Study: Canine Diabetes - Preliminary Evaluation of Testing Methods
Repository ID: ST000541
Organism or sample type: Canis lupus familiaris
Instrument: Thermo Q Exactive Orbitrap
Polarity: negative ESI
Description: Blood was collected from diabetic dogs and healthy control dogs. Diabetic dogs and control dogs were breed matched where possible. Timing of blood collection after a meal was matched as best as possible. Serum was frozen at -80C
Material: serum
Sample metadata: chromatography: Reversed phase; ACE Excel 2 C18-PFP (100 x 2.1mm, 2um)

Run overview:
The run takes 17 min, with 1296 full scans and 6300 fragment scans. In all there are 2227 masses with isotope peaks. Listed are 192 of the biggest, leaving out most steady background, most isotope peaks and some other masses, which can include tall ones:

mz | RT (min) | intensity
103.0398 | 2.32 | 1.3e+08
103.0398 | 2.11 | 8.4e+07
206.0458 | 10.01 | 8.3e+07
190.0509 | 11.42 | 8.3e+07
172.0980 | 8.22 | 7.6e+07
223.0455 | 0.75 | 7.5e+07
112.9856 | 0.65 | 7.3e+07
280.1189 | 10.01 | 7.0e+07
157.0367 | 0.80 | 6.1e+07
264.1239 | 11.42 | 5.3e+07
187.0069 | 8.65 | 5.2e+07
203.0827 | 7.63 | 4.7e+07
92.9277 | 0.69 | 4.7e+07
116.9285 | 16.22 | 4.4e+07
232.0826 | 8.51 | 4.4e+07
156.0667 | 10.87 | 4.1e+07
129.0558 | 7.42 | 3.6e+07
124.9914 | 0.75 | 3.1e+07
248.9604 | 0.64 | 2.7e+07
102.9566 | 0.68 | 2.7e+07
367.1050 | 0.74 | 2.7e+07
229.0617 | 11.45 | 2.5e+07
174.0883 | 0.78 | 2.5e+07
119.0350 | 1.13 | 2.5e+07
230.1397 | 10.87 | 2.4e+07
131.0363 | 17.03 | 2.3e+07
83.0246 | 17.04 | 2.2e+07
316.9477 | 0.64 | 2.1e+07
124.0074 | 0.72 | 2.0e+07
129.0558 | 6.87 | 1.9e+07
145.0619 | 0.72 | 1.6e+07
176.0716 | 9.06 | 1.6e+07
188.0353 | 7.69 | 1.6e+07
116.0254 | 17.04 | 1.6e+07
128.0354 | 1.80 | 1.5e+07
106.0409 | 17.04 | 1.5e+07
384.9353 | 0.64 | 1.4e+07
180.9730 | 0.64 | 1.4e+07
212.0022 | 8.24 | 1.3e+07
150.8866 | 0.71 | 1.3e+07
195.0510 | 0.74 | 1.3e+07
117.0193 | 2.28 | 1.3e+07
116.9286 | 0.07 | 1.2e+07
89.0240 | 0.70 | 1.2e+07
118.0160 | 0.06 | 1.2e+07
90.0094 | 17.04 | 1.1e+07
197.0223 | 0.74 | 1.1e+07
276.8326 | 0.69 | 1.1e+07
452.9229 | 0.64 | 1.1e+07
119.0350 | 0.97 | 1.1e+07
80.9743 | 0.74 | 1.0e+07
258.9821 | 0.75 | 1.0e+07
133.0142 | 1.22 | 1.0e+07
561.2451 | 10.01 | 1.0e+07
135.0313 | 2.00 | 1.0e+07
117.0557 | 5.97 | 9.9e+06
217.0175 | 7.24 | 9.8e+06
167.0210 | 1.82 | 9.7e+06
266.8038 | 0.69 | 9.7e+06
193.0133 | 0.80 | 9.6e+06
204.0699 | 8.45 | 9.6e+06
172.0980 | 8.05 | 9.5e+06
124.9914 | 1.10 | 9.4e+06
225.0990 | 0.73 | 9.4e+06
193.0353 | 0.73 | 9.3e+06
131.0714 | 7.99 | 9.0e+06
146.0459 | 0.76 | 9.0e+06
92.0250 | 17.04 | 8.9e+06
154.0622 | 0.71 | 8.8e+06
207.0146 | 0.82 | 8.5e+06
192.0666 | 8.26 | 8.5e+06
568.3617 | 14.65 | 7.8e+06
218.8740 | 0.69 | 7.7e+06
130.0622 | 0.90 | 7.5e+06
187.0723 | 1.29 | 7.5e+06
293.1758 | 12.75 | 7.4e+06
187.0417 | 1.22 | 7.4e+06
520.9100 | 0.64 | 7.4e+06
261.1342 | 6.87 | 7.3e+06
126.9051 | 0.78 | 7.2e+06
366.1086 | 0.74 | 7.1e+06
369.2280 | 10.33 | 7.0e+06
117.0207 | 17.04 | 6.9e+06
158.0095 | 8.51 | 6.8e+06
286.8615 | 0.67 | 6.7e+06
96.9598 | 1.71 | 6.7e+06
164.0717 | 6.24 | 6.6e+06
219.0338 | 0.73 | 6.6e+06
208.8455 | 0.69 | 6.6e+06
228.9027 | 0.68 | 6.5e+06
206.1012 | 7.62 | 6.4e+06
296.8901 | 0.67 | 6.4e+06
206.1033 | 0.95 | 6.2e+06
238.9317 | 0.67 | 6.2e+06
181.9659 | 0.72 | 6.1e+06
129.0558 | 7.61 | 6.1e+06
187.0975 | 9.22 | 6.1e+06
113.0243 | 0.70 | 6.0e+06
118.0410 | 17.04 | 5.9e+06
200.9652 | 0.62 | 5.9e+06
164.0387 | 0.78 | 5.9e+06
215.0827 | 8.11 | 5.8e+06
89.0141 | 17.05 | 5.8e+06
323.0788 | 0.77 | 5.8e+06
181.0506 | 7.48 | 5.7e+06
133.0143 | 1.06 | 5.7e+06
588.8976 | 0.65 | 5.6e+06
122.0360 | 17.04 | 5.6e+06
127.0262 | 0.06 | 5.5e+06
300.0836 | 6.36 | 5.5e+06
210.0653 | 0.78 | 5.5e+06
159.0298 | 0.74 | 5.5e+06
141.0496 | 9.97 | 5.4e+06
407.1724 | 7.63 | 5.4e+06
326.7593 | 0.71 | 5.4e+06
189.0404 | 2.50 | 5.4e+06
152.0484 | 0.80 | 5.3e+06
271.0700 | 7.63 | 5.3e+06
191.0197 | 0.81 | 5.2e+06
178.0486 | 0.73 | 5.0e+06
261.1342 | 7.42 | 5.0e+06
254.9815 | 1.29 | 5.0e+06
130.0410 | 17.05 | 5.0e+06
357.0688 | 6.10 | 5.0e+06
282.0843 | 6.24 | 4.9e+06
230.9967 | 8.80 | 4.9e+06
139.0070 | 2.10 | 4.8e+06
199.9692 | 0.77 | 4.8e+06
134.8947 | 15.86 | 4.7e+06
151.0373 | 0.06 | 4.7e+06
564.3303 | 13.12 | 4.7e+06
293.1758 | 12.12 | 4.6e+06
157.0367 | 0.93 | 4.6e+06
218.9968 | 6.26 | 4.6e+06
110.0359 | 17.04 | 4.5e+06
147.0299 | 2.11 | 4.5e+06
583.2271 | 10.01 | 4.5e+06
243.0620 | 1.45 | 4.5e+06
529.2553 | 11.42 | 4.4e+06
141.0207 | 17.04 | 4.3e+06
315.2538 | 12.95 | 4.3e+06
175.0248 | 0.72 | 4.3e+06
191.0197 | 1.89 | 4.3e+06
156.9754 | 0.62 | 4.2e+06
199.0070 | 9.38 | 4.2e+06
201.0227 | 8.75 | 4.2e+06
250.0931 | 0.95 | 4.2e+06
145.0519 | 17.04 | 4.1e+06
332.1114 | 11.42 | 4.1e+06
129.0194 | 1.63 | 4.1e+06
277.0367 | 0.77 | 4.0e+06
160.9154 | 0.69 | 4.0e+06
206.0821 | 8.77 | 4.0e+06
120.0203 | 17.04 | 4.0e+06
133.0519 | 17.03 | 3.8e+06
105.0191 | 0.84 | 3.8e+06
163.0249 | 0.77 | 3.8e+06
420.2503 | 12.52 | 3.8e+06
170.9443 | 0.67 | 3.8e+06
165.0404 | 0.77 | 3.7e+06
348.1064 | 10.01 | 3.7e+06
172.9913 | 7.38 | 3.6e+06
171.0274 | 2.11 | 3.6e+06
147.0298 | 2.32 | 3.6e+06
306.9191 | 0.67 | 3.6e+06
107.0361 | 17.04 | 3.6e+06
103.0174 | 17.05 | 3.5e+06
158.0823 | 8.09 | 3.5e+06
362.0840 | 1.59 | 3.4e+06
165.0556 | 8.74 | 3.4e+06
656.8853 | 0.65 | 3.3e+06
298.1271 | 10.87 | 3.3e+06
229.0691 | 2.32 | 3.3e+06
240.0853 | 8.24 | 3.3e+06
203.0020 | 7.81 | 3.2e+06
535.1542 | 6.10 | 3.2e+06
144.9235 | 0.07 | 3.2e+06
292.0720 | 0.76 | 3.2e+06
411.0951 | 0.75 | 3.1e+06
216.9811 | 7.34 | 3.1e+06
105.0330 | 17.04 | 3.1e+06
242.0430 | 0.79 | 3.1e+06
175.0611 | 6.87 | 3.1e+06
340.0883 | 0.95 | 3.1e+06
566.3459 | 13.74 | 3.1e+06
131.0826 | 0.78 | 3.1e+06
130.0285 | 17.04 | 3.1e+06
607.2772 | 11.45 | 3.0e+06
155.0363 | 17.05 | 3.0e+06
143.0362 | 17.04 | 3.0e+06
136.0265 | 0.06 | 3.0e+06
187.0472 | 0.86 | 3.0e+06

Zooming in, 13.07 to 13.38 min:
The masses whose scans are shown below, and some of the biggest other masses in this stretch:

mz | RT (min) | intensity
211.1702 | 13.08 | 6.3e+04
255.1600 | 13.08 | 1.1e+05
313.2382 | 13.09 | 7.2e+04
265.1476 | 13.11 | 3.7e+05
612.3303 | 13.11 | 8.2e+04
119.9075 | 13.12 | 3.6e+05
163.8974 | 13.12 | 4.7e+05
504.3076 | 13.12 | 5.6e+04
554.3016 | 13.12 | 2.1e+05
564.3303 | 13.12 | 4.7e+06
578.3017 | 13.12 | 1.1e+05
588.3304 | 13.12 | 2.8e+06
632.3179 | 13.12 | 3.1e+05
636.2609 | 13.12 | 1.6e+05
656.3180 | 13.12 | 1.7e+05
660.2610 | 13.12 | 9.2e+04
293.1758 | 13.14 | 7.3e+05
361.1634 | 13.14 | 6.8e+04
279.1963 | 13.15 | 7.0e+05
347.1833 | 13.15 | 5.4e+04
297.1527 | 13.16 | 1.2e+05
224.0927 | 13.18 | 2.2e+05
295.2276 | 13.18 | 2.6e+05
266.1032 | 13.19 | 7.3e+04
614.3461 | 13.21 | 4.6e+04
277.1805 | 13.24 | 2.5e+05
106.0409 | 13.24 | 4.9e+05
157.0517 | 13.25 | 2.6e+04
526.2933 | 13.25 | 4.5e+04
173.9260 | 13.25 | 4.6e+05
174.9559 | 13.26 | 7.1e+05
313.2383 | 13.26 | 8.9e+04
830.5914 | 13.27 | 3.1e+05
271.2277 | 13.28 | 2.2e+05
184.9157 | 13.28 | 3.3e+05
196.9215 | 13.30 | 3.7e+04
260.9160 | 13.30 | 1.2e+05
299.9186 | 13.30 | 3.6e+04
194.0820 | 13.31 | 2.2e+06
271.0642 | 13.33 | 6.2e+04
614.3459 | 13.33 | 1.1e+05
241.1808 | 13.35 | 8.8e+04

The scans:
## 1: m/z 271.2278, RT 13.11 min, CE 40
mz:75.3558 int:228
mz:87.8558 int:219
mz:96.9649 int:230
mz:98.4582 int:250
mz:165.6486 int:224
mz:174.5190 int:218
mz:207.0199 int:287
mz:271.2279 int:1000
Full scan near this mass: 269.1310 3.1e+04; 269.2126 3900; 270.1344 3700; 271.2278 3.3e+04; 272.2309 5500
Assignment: Ion formula C16H31O3-; adduct and structure open. A better scan would help confirm this. Much of the strong signal is not assigned to this ion.

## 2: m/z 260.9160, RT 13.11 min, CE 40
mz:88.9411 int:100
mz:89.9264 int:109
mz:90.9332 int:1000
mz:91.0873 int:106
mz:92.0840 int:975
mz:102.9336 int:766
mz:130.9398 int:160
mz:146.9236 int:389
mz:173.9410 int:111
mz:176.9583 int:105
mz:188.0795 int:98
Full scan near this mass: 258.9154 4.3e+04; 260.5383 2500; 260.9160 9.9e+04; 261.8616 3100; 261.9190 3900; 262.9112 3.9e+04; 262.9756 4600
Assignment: Likely inorganic or metal-containing ion.

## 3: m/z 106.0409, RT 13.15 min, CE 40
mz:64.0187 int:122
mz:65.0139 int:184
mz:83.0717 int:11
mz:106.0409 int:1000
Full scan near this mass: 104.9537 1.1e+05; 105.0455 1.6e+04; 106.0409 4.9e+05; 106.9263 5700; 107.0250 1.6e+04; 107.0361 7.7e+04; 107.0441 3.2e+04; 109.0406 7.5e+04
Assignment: Ion C5H4N3-, likely [M-H]- of C5H5N3; structure open.
Candidates for C5H5N3 [M-H]-, with the chance of each: 10% 5H-imidazo[1,2-b]pyrazole, c1cn2[nH]ccc2n1; 90% not listed

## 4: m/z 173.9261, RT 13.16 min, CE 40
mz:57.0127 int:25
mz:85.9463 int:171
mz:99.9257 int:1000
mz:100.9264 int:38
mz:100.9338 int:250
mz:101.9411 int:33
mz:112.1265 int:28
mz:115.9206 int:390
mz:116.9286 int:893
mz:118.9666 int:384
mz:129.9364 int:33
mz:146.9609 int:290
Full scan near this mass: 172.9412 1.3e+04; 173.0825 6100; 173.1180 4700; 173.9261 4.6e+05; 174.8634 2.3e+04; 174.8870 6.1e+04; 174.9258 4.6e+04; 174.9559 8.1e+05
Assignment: Likely inorganic or metal-containing ion.

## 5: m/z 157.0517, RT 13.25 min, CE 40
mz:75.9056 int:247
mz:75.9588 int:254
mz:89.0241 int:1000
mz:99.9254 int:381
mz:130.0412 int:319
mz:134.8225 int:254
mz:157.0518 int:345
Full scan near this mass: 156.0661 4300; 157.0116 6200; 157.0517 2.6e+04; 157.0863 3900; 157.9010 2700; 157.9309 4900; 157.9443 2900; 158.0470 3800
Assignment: Mass differences fit HCN to 130.0412.

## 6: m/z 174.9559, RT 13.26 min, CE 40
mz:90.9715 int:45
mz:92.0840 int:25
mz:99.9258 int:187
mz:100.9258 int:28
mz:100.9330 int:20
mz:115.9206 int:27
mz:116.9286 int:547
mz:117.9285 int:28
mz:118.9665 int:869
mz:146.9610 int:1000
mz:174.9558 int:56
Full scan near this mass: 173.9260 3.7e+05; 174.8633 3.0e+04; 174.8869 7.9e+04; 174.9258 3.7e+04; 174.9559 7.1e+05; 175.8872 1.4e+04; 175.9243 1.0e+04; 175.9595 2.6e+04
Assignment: Probably not a sample metabolite as such: calcium adduct ion, CaC3H3O6-.

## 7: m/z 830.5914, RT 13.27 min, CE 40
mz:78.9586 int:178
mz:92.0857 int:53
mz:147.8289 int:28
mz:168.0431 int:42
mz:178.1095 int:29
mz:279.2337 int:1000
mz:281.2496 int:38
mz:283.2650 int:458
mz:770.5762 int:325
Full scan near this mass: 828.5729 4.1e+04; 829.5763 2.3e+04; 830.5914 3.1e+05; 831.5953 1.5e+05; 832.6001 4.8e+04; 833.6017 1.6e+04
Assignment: Ion C45H85NO10P-, likely [M+HCOO]- of C44H84NO8P; structure open. Likely class: Glycerophospholipids.

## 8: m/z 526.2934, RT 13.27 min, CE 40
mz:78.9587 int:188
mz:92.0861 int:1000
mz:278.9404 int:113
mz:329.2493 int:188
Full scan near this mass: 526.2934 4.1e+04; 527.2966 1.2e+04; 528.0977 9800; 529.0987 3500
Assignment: Assigned product ions: 329.2493 C22H33O2-, 78.9587 O3P-. Best ion formula, uncertain: C27H45NO7P-. Much of the strong signal is not assigned to this ion.

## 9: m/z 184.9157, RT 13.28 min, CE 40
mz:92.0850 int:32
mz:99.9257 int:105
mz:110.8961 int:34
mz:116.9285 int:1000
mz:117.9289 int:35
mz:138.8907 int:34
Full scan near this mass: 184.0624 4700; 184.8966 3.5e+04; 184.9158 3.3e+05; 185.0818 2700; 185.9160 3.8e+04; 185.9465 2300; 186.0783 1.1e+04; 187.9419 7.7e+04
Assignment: Likely inorganic or metal-containing ion.

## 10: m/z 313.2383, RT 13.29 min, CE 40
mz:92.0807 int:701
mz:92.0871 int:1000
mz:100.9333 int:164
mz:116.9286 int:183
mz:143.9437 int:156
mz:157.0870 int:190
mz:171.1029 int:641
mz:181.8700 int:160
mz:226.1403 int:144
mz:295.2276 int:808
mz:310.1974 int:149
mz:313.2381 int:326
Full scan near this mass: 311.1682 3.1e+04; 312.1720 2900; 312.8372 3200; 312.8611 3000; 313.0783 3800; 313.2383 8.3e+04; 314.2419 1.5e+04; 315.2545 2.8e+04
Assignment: Best ion formula, uncertain: C18H33O4-. Much of the strong signal is not assigned to this ion.

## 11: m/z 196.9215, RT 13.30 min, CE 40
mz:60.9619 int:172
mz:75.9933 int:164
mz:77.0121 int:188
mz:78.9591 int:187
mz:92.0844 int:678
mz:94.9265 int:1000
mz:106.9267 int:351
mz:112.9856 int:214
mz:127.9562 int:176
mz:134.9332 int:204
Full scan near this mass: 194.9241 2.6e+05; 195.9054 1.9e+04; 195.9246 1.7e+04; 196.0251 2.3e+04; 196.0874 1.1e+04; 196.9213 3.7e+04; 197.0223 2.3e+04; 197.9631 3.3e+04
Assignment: Likely inorganic or metal-containing ion.

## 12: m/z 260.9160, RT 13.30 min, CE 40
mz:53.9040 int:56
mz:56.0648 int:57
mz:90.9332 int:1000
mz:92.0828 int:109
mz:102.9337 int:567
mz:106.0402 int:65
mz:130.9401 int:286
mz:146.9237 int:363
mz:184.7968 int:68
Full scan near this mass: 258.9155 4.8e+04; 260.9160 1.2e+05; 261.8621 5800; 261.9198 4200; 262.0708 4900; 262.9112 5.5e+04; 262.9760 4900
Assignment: Likely inorganic or metal-containing ion.

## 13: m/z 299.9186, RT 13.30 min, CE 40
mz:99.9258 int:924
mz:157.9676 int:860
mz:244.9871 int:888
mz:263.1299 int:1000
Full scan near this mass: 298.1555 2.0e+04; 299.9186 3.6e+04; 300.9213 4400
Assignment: Likely inorganic or metal-containing ion.

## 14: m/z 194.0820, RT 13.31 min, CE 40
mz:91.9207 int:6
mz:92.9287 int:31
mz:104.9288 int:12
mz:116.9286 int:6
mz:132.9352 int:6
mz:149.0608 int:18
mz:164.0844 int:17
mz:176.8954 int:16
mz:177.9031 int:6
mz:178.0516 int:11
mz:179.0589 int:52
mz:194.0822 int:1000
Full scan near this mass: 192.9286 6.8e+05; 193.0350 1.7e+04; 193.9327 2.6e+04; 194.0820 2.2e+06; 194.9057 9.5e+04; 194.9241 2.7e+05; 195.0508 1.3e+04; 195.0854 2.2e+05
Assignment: Ion C10H12NO3-, likely [M-H]- of C10H13NO3; structure open.

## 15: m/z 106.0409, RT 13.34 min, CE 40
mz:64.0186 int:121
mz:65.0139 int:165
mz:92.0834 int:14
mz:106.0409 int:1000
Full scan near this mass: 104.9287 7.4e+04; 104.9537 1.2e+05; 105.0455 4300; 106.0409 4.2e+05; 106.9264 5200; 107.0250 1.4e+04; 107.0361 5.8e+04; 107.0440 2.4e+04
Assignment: Ion C5H4N3-, likely [M-H]- of C5H5N3; structure open.
Candidates for C5H5N3 [M-H]-, with the chance of each: 6% 2-(1-aminoethylidene)propanedinitrile, CC(N)=C(C#N)C#N; 5% CC(CC#N)=NC#N (in silico); 89% not listed

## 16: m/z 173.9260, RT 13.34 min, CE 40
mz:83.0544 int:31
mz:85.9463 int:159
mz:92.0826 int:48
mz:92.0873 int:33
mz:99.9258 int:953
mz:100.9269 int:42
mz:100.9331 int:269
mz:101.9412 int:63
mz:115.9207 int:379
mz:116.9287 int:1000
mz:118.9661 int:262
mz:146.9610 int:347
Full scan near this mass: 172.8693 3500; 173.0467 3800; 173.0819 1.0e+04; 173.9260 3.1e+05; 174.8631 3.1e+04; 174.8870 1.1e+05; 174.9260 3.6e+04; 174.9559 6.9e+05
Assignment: Likely inorganic or metal-containing ion.

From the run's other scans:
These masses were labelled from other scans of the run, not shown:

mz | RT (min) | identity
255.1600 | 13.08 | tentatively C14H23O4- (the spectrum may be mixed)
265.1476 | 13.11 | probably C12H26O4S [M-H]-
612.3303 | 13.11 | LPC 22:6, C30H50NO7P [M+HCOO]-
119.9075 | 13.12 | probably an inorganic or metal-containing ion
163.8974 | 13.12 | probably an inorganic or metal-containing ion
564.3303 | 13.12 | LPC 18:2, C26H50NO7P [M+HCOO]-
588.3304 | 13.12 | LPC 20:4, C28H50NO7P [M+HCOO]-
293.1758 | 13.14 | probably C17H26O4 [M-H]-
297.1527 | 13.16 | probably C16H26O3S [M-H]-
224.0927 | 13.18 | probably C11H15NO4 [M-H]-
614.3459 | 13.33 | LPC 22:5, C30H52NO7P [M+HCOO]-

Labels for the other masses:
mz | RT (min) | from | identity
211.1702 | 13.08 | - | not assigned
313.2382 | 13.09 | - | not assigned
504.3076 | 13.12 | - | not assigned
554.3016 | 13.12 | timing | probably [M+Cl]- of the molecule that gives 564.3303 (LPC 18:2)
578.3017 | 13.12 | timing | probably [M+Cl]- of the molecule that gives 588.3304 (LPC 20:4)
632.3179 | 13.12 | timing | probably [M+HCOO+HCOONa]- of the molecule that gives 564.3303 (LPC 18:2)
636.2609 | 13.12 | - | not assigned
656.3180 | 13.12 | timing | probably [M+HCOO+HCOONa]- of the molecule that gives 588.3304 (LPC 20:4)
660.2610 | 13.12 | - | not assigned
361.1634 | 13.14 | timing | probably [M-H+HCOONa]- of the molecule that gives 293.1758 (C17H26O4)
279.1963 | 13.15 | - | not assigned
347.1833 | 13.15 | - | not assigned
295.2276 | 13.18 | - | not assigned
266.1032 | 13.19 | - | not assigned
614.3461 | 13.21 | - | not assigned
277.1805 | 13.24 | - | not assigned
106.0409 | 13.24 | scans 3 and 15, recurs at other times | probably C5H5N3 [M-H]- (perhaps background, or a peak's tail)
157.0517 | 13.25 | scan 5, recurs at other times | not assigned (perhaps background, or a peak's tail)
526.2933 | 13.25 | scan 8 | tentatively C27H45NO7P- (the spectrum may be mixed)
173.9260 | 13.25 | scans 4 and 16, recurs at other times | probably an inorganic or metal-containing ion (perhaps background, or a peak's tail)
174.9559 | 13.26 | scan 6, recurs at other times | probably a calcium adduct ion (perhaps background, or a peak's tail)
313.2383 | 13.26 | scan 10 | tentatively C18H33O4- (the spectrum may be mixed)
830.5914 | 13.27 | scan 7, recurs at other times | probably C44H84NO8P [M+HCOO]- (perhaps background, or a peak's tail)
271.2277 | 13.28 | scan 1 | probably C16H31O3- (the spectrum may be mixed)
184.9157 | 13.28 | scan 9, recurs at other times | probably an inorganic or metal-containing ion (perhaps background, or a peak's tail)
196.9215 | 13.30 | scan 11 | probably an inorganic or metal-containing ion
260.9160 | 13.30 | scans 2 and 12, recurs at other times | probably an inorganic or metal-containing ion (perhaps background, or a peak's tail)
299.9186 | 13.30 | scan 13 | probably an inorganic or metal-containing ion
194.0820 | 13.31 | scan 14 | probably C10H13NO3 [M-H]-
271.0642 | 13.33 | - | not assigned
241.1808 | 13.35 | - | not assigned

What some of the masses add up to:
- At 13.12 min, 3 masses probably come from one molecule, LPC 18:2 (C26H50NO7P): 564.3303 [M+HCOO]-, 554.3016 [M+Cl]- and 632.3179 [M+HCOO+HCOONa]-.
- At 13.12 min, 3 masses probably come from one molecule, LPC 20:4 (C28H50NO7P): 588.3304 [M+HCOO]-, 578.3017 [M+Cl]- and 656.3180 [M+HCOO+HCOONa]-.
- At 13.14 min, 2 masses probably come from one molecule, C17H26O4: 293.1758 [M-H]- and 361.1634 [M-H+HCOONa]-.